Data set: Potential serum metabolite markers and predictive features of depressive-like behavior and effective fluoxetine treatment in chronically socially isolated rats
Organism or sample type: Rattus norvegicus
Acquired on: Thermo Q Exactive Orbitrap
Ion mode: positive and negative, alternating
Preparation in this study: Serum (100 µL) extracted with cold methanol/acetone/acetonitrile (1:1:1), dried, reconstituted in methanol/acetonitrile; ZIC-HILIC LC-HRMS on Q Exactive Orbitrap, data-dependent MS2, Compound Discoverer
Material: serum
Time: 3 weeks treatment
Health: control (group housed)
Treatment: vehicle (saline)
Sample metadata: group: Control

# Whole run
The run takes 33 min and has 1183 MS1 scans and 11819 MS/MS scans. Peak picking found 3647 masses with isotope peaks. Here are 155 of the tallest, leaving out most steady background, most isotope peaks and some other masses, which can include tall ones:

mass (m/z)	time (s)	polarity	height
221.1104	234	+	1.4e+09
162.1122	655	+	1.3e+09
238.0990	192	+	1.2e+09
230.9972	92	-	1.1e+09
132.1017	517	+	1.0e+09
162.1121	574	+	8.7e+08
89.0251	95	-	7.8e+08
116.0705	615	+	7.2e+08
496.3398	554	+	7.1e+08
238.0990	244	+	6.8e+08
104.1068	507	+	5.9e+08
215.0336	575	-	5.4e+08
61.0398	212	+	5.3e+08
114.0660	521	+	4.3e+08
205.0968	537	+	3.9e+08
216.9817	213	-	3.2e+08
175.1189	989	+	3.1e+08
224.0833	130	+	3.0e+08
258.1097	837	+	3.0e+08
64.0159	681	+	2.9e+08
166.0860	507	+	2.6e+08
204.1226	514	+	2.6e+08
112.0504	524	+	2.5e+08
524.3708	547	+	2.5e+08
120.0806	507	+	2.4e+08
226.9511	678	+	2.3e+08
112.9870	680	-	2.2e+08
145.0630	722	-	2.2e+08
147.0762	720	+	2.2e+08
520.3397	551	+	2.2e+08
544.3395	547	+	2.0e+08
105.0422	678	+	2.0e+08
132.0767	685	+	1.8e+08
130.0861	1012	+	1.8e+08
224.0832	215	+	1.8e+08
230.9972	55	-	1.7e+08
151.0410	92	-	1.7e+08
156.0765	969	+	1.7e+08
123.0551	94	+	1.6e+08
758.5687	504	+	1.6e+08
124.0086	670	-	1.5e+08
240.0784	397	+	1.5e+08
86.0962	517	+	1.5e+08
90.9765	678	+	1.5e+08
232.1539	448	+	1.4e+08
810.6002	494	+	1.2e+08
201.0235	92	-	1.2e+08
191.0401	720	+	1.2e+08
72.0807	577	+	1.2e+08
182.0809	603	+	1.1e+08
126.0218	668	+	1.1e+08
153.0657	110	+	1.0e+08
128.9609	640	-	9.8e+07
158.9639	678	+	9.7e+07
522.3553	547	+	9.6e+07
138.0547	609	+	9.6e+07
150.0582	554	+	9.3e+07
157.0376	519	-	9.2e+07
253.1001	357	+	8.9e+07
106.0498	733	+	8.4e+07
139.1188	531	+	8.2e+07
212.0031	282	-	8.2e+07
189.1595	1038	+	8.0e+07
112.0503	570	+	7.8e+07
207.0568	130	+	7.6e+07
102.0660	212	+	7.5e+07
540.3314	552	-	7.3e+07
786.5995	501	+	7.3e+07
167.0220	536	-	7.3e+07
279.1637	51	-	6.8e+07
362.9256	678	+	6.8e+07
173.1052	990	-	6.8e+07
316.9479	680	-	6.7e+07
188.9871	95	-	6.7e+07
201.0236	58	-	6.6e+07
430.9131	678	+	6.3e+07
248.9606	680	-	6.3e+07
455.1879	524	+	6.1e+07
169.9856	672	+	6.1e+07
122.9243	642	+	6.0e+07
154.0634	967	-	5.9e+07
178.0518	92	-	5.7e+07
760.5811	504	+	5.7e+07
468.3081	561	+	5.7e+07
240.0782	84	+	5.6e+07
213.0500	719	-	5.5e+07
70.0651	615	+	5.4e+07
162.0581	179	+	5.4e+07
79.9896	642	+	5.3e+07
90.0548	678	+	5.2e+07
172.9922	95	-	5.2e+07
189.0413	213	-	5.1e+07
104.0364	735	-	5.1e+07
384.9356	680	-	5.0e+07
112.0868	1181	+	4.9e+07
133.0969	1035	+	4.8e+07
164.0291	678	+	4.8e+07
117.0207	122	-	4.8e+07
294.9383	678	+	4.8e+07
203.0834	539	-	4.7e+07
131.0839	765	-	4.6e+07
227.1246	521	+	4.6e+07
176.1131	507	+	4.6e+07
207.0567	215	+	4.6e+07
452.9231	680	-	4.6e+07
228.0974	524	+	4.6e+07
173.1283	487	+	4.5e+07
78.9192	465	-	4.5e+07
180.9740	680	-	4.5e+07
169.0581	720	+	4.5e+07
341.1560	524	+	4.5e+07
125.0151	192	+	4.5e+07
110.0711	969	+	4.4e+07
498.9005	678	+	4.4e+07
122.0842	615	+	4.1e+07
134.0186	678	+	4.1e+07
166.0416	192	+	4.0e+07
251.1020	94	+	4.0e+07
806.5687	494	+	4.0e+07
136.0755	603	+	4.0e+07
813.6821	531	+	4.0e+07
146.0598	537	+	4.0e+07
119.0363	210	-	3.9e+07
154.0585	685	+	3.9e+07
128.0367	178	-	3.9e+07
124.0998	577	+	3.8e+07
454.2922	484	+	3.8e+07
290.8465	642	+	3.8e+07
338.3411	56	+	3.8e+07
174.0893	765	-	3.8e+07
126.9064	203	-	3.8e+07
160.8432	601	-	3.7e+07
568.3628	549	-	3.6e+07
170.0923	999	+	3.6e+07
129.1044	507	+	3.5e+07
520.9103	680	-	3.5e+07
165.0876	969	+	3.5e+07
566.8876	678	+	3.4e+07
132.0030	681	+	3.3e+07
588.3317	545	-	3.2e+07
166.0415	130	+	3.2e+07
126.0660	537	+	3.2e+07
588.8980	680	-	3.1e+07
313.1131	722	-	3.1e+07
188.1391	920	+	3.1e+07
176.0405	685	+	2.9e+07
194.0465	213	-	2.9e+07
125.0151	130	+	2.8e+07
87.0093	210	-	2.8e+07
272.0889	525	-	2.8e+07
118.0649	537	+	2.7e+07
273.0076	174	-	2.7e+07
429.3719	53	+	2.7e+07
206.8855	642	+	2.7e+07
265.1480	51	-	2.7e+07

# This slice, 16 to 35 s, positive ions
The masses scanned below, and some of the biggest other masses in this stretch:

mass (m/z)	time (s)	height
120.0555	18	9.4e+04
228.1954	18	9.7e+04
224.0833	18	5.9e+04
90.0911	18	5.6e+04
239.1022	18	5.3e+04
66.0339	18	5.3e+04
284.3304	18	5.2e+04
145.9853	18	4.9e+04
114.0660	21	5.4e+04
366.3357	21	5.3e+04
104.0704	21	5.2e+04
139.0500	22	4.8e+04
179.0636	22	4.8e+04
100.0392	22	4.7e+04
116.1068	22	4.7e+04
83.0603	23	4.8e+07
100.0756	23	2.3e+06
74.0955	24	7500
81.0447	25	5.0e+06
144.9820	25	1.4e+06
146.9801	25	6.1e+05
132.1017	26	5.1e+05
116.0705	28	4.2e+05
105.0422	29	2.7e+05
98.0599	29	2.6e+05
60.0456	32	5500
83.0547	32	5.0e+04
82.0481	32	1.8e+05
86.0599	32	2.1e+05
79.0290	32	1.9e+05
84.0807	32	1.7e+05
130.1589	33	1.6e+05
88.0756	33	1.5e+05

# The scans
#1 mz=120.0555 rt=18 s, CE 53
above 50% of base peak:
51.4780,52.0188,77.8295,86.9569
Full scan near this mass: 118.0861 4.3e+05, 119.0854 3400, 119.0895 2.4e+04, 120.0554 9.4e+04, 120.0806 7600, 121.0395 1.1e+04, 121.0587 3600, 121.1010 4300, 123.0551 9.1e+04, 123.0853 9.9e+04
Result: The ion is C6H6N3+. A better scan would help confirm this. Much of the strong signal is not assigned to this ion.

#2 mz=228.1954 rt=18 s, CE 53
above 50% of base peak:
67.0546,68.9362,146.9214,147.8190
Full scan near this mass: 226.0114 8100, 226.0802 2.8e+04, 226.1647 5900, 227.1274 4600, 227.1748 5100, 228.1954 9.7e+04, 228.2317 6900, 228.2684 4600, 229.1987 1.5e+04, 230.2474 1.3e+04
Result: The ion is C13H26NO2+. Much of the strong signal is not assigned to this ion.

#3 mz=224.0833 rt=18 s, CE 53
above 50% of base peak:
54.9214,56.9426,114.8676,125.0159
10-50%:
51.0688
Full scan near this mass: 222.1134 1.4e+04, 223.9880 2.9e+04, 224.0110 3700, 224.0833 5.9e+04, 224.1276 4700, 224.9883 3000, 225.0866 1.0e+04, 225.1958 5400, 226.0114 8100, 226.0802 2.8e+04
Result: Ion formula probably C12H15ClNO+. A better scan would help confirm this. Much of the strong signal is not assigned to this ion.

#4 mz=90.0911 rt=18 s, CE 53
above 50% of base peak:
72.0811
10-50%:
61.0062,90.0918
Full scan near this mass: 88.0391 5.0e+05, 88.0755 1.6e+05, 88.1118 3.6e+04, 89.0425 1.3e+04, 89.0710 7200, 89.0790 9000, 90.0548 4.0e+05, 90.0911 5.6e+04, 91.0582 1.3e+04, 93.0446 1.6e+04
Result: [M+H]+ of C4H11NO, probably Dimethylethanolamine, CN(C)CCO. A better scan would help confirm this. The spectrum may be mixed.
Possible structures for C4H11NO [M+H]+ (probability):
- Dimethylethanolamine, CN(C)CCO, p=72%
- not listed, p=28%
Peaks:
- 72.0811 C4H10N+ loss of H2O
- 90.0918 precursor

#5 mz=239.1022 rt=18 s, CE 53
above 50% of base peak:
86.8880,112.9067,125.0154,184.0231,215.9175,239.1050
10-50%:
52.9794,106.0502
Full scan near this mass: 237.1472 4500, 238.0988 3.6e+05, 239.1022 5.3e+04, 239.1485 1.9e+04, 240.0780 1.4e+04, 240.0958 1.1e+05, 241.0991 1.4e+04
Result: Ion formula probably C11H15N2O4+. A better scan would help confirm this. Much of the strong signal is not assigned to this ion.

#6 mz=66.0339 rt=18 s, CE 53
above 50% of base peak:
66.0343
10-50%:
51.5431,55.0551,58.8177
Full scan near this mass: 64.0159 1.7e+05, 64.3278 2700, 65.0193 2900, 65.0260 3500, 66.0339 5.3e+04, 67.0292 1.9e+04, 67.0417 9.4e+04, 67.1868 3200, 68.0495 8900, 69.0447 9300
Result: Ion formula probably C4H4N+. This ion alone may not settle the call.

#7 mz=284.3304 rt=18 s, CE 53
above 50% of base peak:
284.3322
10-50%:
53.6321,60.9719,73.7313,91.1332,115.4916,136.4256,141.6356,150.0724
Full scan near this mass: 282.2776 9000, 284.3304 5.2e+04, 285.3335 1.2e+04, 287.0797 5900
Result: Ion formula probably C19H42N+. A better scan would help confirm this. Much of the strong signal is not assigned to this ion.

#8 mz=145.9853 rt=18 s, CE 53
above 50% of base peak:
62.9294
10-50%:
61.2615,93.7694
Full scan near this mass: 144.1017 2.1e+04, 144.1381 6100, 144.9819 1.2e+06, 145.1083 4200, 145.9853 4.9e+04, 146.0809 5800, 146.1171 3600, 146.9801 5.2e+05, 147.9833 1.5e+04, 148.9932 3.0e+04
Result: Likely inorganic or metal-containing ion. A better scan would help confirm this.

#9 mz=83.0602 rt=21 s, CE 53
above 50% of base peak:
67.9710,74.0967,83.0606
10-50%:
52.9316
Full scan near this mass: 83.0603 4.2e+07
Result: Ion formula probably C4H7N2+. Much of the strong signal is not assigned to this ion.

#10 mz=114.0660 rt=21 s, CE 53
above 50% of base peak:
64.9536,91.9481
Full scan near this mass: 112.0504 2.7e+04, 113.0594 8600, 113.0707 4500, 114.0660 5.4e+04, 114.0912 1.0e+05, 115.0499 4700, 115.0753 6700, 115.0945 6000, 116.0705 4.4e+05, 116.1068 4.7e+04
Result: Ion formula probably C4H8N3O+. A better scan would help confirm this. Much of the strong signal is not assigned to this ion. The spectrum may be mixed.

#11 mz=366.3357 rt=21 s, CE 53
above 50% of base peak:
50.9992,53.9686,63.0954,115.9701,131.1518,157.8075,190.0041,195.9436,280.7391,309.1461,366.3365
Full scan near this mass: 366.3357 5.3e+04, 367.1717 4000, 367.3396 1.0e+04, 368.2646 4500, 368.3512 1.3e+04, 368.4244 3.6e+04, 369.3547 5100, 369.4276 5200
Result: The ion is C23H44NO2+. A better scan would help confirm this. Much of the strong signal is not assigned to this ion.

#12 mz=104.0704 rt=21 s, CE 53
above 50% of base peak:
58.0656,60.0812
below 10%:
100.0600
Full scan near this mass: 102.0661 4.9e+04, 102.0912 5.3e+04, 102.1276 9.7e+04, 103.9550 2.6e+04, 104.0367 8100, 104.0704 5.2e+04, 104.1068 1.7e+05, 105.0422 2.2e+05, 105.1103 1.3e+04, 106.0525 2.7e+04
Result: Ion C4H10NO2+, likely [M+H]+ of C4H9NO2; structure open. The spectrum may be mixed.
Possible structures for C4H9NO2 [M+H]+ (probability):
- N-Ethylglycine, CCNCC(=O)O, p=26%
- Dimethylglycine, CN(C)CC(=O)O, p=7%
- 1-hydroxy-1-(methylamino)propan-2-one, CNC(O)C(C)=O, p=5%
- propylcarbamic acid, CCCNC(=O)O, p=3%
- not listed, p=59%
Peaks:
- 58.0656 C3H8N+ loss of CH2O2
- 60.0812 C3H10N+ loss of CO2

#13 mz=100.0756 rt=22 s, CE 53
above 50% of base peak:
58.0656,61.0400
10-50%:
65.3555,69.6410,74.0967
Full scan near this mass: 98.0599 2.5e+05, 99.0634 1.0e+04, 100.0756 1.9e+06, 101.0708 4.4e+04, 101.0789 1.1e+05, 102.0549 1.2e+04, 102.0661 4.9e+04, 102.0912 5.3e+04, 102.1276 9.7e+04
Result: Ion C5H10NO+, likely [M+H]+ of C5H9NO; structure open. Much of the strong signal is not assigned to this ion.

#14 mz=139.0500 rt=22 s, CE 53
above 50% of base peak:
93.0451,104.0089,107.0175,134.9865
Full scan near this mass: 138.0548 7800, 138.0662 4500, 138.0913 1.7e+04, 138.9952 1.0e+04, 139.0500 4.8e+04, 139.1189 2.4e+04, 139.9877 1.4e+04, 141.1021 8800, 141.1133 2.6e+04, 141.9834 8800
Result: Ion C6H7N2O2+, likely [M+H]+ of C6H6N2O2; structure open. Much of the strong signal is not assigned to this ion.

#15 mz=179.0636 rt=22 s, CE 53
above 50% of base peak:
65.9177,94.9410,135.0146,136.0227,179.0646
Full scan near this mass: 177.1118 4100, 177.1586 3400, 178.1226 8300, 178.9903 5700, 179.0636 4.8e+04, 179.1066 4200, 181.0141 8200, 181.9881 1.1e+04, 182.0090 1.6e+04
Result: Ion formula probably C9H11N2S+.
Possible structures for C9H10N2S [M+H]+ (probability):
- c1ccc2c(c1)SC21NCCN1, p=12%
- 2-(4,5-dihydro-1H-imidazol-2-yl)benzenethiol, Sc1ccccc1C1=NCCN1, p=5%
- N,N-dimethyl-1,3-benzothiazol-2-amine, CN(C)c1nc2ccccc2s1, p=4%
- not listed, p=79%
Peaks:
- 135.0146 C7H5NS+•
- 136.0227 C7H6NS+ loss of C2H5N
- 179.0646 precursor

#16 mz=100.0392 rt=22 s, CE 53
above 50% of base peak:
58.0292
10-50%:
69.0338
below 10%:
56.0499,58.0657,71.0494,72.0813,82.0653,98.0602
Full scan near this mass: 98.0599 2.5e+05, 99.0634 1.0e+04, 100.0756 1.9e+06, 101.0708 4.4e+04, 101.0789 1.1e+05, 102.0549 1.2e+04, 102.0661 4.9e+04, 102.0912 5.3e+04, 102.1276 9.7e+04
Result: Ion formula probably C4H6NO2+. The spectrum may be mixed.
Peaks:
- 56.0499 C3H6N+ loss of CO2
- 58.0292 C2H4NO+ loss of C2H2O

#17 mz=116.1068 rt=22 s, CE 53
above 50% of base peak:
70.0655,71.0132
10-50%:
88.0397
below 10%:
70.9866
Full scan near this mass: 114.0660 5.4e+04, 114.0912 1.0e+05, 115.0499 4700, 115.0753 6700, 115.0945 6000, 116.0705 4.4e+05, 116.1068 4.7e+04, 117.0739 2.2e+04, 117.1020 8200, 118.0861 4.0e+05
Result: The ion is C6H14NO+.
Peaks:
- 70.0655 C4H8N+ loss of C2H6O

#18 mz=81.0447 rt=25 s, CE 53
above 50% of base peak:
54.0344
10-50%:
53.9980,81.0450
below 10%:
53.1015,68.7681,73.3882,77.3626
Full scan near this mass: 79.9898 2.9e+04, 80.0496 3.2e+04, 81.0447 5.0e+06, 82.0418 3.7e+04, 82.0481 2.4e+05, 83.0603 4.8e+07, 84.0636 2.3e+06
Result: Ion C4H5N2+, likely [M+H]+ of C4H4N2; structure open.
Possible structures for C4H4N2 [M+H]+ (probability):
- Pyrimidine, c1cncnc1, p=29%
- Pyridazine, c1ccnnc1, p=7%
- Pyrazine, c1cnccn1, p=7%
- not listed, p=57%
Peaks:
- 54.0344 C3H4N+ loss of HCN
- 81.0450 precursor

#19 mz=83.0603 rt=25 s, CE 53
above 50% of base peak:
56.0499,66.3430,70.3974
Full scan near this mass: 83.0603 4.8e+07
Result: The ion is C4H7N2+. A better scan would help confirm this.

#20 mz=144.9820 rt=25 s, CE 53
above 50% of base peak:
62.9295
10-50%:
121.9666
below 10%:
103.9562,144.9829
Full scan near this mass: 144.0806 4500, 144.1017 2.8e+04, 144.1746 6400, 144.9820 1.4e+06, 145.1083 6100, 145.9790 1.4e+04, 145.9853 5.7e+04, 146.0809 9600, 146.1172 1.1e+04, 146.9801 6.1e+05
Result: Likely inorganic or metal-containing ion.

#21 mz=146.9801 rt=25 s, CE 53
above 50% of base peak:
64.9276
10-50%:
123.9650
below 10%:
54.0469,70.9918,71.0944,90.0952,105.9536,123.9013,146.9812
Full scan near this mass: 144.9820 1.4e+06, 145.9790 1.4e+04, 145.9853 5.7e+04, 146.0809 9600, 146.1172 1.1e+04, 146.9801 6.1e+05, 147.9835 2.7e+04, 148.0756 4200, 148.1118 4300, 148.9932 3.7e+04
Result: Likely inorganic or metal-containing ion.

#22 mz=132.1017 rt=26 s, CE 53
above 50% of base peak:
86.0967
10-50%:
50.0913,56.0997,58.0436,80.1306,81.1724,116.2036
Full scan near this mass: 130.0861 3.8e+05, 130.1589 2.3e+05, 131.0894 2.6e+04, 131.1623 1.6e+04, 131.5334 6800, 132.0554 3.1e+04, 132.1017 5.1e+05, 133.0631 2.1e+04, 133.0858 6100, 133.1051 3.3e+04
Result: The ion is C6H14NO2+. A better scan would help confirm this. Much of the strong signal is not assigned to this ion.

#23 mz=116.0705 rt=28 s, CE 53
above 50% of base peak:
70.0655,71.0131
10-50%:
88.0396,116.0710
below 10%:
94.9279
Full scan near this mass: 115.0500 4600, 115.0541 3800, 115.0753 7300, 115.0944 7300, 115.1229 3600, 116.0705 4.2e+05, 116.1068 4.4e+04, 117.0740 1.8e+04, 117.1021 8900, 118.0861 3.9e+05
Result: Ion C5H10NO2+, likely [M+H]+ of C5H9NO2; structure open. Likely class: Carboxylic acids and derivatives.
Possible structures for C5H9NO2 [M+H]+ (probability):
- Proline, O=C(O)C1CCCN1, p=41%
- not listed, p=59%
Peaks:
- 70.0655 C4H8N+ loss of CH2O2
- 71.0131 C3H3O2+ loss of C2H7N
- 88.0396 C3H6NO2+ loss of C2H4
- 116.0710 precursor

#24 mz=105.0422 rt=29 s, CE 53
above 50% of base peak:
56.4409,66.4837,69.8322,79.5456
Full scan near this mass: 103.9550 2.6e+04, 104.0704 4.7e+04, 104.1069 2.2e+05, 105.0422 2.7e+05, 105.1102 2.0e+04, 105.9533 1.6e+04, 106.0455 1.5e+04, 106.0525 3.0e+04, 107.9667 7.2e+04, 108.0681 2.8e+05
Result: The ion is C4H6N2Na+. This ion alone may not settle the call. Much of the strong signal is not assigned to this ion.

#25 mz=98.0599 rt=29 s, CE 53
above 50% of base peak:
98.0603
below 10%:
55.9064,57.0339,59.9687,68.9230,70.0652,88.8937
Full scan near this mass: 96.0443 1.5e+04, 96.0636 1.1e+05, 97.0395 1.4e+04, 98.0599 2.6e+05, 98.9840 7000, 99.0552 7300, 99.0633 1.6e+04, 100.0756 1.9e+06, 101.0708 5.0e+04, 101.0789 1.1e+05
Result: The ion is C5H8NO+.

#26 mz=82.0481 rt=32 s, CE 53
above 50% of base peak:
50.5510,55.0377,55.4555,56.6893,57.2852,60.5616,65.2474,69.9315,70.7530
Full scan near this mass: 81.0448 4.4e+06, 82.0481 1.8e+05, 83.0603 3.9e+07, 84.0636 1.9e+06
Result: The ion is C4H5N2+. The selected precursor is its M+1 isotope peak.

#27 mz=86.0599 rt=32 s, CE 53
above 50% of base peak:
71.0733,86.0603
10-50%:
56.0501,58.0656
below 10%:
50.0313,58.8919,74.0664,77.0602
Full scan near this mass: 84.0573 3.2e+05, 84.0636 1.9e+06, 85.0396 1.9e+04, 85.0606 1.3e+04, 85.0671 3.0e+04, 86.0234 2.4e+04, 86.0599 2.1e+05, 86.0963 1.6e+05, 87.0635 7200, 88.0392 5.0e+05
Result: Ion C4H8NO+, likely [M+H]+ of C4H7NO; structure open.

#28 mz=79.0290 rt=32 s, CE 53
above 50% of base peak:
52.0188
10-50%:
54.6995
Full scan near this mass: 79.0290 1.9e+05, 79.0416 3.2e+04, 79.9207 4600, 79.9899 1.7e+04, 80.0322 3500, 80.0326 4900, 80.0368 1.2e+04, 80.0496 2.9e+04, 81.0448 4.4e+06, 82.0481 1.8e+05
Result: Ion C4H3N2+, likely [M+H]+ of C4H2N2; structure open. A better scan would help confirm this.
Peaks:
- 52.0188 C3H2N+ loss of HCN

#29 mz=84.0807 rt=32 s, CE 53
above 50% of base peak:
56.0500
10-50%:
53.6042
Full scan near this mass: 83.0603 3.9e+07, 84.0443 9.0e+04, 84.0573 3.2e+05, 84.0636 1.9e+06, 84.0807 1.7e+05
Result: The ion is C5H10N+. A better scan would help confirm this. The spectrum may be mixed.
Possible structures for C5H9N [M+H]+ (probability):
- Pentanenitrile, CCCCC#N, p=13%
- 2-Methylbutyronitrile, CCC(C)C#N, p=4%
- not listed, p=83%
Peaks:
- 56.0500 C3H6N+ loss of C2H4

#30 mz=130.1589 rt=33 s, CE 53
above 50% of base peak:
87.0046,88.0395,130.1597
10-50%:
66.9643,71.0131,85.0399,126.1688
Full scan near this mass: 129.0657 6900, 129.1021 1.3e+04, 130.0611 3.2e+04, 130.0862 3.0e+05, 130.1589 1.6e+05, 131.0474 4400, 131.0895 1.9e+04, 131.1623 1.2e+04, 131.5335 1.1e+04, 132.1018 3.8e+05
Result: The ion is C8H20N+. A better scan would help confirm this. Much of the strong signal is not assigned to this ion. The spectrum may be mixed.

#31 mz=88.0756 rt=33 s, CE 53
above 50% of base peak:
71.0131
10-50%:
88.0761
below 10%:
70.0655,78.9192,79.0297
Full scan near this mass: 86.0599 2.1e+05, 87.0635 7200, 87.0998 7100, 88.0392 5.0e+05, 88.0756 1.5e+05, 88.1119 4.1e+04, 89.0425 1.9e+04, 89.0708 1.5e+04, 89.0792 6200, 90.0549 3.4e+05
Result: Ion formula probably C4H10NO+. Much of the strong signal is not assigned to this ion. The spectrum may be mixed.

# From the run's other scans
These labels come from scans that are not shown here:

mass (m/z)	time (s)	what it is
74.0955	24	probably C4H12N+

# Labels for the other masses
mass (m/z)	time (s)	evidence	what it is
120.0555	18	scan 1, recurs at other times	probably C6H6N3+ (the spectrum may be mixed) (perhaps background, or a peak's tail)
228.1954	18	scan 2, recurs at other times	probably C13H26NO2+ (the spectrum may be mixed) (perhaps background, or a peak's tail)
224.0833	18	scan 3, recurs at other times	tentatively C12H15ClNO+ (the spectrum may be mixed) (perhaps background, or a peak's tail)
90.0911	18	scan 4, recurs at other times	likely Dimethylethanolamine, C4H11NO [M+H]+ (the spectrum may be mixed) (perhaps background, or a peak's tail)
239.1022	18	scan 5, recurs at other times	tentatively C11H15N2O4+ (the spectrum may be mixed) (perhaps background, or a peak's tail)
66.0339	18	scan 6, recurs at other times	tentatively C4H4N+ (perhaps background, or a peak's tail)
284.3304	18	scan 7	tentatively C19H42N+ (the spectrum may be mixed)
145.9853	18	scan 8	probably an inorganic or metal-containing ion
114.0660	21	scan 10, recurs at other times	tentatively C4H8N3O+ (the spectrum may be mixed) (perhaps background, or a peak's tail)
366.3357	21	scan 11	probably C23H44NO2+ (the spectrum may be mixed)
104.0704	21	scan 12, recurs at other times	probably C4H9NO2 [M+H]+ (the spectrum may be mixed) (perhaps background, or a peak's tail)
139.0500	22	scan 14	probably C6H6N2O2 [M+H]+ (the spectrum may be mixed)
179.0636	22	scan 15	tentatively C9H11N2S+
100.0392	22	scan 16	tentatively C4H6NO2+ (the spectrum may be mixed)
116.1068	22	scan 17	C6H14NO+
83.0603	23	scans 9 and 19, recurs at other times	tentatively C4H7N2+ (the spectrum may be mixed) (perhaps background, or a peak's tail)
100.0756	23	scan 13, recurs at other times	probably C5H9NO [M+H]+ (the spectrum may be mixed) (perhaps background, or a peak's tail)
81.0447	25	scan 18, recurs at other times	probably C4H4N2 [M+H]+ (perhaps background, or a peak's tail)
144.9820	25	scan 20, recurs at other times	probably an inorganic or metal-containing ion (perhaps background, or a peak's tail)
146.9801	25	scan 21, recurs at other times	probably an inorganic or metal-containing ion (perhaps background, or a peak's tail)
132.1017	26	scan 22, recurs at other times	probably C6H14NO2+ (the spectrum may be mixed) (perhaps background, or a peak's tail)
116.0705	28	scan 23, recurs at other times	probably C5H9NO2 [M+H]+ (perhaps background, or a peak's tail)
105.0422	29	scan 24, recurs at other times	probably C4H6N2Na+ (the spectrum may be mixed) (perhaps background, or a peak's tail)
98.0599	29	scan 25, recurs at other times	probably C5H8NO+ (perhaps background, or a peak's tail)
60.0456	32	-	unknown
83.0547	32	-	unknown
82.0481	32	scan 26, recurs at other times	perhaps an isotope peak of C4H5N2+ (perhaps background, or a peak's tail)
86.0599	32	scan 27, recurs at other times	probably C4H7NO [M+H]+ (perhaps background, or a peak's tail)
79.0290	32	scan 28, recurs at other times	probably C4H2N2 [M+H]+ (perhaps background, or a peak's tail)
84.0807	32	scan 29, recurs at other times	probably C5H10N+ (the spectrum may be mixed) (perhaps background, or a peak's tail)
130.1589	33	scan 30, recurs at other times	probably C8H20N+ (the spectrum may be mixed) (perhaps background, or a peak's tail)
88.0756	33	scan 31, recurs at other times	tentatively C4H10NO+ (the spectrum may be mixed) (perhaps background, or a peak's tail)